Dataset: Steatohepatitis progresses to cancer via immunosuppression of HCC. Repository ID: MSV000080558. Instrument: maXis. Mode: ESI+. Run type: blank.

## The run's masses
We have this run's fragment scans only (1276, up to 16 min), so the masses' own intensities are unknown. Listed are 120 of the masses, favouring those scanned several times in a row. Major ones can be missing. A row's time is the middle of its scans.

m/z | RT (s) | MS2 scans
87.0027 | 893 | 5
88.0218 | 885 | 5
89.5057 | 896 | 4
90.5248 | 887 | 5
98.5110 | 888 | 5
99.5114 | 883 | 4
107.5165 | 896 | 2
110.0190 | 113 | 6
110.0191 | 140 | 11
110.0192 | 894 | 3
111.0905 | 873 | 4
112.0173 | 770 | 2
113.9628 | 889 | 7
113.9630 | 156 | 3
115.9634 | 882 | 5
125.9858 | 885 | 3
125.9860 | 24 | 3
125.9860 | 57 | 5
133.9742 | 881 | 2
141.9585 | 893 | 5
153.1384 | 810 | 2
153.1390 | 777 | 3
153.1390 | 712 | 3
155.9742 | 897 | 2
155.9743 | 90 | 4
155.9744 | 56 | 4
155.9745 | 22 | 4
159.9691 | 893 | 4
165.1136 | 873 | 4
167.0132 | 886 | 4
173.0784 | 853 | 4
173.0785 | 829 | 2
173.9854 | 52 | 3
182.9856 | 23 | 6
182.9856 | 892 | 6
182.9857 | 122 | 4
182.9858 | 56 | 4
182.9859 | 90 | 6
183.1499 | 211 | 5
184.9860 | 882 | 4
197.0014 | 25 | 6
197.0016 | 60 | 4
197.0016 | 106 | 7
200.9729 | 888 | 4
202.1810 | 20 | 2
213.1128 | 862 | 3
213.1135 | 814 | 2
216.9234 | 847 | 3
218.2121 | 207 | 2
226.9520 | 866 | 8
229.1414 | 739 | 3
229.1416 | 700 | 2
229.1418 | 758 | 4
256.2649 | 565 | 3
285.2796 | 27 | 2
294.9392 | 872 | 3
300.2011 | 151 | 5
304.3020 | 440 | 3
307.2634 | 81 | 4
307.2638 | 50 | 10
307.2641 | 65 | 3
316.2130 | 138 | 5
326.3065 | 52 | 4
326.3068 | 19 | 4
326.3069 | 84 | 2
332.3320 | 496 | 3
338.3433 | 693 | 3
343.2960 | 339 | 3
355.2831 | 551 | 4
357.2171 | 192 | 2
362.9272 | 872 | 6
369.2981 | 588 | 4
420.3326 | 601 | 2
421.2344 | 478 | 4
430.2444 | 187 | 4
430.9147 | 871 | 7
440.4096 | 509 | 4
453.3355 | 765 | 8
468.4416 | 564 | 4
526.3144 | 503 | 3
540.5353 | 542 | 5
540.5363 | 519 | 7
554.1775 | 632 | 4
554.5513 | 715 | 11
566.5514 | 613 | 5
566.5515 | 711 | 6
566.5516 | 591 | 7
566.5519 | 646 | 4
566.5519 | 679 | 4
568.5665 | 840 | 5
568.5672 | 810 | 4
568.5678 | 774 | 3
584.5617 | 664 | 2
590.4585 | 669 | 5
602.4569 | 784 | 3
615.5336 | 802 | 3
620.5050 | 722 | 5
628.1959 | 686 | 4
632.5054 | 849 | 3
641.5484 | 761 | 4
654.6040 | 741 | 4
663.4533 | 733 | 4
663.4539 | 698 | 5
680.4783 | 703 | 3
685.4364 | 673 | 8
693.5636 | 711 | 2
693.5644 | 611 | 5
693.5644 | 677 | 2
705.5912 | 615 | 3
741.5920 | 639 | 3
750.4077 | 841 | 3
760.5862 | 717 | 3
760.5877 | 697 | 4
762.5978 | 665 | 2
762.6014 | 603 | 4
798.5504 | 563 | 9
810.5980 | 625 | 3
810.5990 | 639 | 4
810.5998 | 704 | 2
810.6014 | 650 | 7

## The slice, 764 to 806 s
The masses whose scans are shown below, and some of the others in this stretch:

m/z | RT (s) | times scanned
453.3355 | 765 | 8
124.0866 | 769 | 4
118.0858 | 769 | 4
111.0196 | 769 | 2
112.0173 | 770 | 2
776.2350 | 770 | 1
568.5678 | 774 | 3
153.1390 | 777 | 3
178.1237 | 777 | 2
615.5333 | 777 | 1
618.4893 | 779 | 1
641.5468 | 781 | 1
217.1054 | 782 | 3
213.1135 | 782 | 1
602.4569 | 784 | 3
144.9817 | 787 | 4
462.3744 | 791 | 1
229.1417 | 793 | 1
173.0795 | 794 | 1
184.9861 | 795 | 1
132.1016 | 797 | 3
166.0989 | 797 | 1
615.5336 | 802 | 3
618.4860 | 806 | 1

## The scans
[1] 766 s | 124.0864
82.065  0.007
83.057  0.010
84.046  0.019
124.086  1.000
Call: Ion formula C6H10N3+; adduct and structure open. This scan alone may not settle the call.

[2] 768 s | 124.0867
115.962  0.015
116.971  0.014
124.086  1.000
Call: Ion formula C6H10N3+; adduct and structure open. This scan alone may not settle the call.

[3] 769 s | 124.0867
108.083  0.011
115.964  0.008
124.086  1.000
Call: Ion formula C6H10N3+; adduct and structure open. This scan alone may not settle the call.

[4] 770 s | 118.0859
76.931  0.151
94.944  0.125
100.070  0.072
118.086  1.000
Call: Tentative composition C5H12NO2+. This scan alone may not settle the call.

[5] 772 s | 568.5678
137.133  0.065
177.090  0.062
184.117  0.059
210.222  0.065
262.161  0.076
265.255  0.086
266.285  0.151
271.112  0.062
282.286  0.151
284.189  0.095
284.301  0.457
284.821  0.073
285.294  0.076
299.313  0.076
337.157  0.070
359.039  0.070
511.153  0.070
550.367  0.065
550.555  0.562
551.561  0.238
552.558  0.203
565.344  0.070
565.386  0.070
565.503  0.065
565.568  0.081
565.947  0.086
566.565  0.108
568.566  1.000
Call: Mass differences fit H2O to 550.555. Likely the lipid Cer 36:0;O2 (C36H73NO3, [M+H]+).

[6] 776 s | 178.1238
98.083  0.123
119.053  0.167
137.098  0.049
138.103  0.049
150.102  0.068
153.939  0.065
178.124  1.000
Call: Ion formula C11H16NO+; adduct and structure open. This scan alone may not settle the call.

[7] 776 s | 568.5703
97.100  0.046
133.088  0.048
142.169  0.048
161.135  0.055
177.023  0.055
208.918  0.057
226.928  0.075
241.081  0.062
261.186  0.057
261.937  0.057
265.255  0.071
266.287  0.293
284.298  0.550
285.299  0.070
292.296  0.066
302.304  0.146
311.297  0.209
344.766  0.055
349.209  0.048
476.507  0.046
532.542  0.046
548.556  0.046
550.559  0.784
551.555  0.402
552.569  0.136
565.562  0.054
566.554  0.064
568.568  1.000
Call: Mass differences fit H2O to 550.559. Likely the lipid Cer 36:0;O2 (C36H73NO3, [M+H]+).

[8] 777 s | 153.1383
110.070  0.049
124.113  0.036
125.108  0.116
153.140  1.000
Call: Ion formula C9H17N2+; adduct and structure open. (p = 1.00)

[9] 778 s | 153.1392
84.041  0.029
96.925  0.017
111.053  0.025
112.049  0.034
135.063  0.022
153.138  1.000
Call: Tentative composition C9H17N2+. This scan alone may not settle the call.

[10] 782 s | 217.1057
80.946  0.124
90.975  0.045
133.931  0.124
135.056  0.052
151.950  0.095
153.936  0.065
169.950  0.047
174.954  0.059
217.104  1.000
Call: Likely inorganic or metal-containing ion. This scan alone may not settle the call. (p = 0.78)

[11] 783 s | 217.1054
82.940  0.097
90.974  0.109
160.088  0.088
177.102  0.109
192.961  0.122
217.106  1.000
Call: Likely inorganic or metal-containing ion. This scan alone may not settle the call. (p = 0.77)

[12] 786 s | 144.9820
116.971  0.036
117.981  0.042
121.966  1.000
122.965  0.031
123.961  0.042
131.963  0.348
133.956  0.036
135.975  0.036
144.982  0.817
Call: Likely inorganic or metal-containing ion. (p = 0.80)

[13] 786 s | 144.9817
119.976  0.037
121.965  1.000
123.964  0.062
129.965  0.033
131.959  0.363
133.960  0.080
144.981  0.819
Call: Likely inorganic or metal-containing ion. (p = 0.80)

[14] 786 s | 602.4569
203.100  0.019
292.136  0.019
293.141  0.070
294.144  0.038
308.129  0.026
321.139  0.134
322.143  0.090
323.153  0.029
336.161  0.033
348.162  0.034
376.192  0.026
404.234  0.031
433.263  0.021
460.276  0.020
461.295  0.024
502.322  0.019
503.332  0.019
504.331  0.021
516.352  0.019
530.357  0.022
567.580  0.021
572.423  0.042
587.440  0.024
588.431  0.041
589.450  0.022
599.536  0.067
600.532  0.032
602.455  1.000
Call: Tentative formulas, best first: C40H60NO3+, score 0.16. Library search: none.

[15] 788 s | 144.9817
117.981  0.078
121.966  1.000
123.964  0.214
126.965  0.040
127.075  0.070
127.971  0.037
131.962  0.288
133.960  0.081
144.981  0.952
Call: Likely inorganic or metal-containing ion. (p = 0.80)

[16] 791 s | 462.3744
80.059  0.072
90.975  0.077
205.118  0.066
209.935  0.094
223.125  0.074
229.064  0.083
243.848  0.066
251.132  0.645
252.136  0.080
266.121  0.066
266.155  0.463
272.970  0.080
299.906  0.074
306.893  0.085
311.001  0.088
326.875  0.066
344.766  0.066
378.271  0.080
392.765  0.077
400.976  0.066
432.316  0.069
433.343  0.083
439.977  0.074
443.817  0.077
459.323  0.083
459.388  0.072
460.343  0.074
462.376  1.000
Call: Tentative formulas, best first: C32H48NO+, score 0.14. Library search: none.

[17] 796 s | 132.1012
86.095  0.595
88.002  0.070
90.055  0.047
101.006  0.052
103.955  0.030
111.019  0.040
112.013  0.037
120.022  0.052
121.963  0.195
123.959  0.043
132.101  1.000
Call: Mass differences fit CH2O2 to 86.095. [M+H]+ of C6H13NO2; a weak lead is Leucine, CC(C)CC(N)C(=O)O or something close to it. (p = 0.66) Likely class: Carboxylic acids and derivatives.

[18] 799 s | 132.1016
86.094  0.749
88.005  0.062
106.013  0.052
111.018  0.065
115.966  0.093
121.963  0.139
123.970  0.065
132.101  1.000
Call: Ion formula C6H14NO2+; adduct and structure open. This scan alone may not settle the call.

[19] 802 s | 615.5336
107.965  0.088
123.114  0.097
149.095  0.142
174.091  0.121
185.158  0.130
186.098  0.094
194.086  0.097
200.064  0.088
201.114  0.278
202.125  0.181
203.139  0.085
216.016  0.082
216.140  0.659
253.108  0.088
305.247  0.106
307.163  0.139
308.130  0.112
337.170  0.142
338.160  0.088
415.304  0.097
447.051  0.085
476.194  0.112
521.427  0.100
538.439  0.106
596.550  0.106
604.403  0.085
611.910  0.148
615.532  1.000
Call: Tentative composition C40H71O4+. This scan alone may not settle the call. Much of the strong signal is not assigned to this ion.

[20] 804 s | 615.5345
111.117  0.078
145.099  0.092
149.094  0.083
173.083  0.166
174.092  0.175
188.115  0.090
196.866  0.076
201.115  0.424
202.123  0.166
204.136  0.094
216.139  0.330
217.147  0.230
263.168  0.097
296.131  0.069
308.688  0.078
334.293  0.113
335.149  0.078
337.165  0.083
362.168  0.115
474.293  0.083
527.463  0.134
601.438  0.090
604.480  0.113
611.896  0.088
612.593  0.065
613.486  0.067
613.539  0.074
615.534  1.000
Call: Tentative composition C40H71O4+. This scan alone may not settle the call. Much of the strong signal is not assigned to this ion.

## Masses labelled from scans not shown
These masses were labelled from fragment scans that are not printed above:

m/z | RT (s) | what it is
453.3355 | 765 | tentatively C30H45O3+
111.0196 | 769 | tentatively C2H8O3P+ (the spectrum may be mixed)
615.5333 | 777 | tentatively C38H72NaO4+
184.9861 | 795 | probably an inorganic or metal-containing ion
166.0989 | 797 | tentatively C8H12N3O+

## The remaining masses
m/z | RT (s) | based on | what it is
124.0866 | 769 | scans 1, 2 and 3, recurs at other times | probably C6H10N3+ (perhaps background, or a peak's tail)
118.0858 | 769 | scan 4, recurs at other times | tentatively C5H12NO2+ (perhaps background, or a peak's tail)
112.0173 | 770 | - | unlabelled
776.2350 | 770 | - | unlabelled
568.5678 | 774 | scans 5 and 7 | likely Cer 36:0;O2, C36H73NO3 [M+H]+
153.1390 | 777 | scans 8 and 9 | C9H17N2+
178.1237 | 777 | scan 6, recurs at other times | probably C11H16NO+ (perhaps background, or a peak's tail)
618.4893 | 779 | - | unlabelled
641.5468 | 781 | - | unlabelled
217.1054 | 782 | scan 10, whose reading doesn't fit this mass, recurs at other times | unlabelled (perhaps background, or a peak's tail)
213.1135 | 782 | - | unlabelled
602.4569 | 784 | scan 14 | unlabelled
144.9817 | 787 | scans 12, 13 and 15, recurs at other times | probably an inorganic or metal-containing ion (perhaps background, or a peak's tail)
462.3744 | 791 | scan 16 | unlabelled
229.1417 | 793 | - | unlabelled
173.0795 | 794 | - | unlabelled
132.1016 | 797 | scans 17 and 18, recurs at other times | tentatively Leucine or an isomer, C6H13NO2 [M+H]+ (perhaps background, or a peak's tail)
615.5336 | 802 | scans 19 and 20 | tentatively C40H71O4+ (the spectrum may be mixed)
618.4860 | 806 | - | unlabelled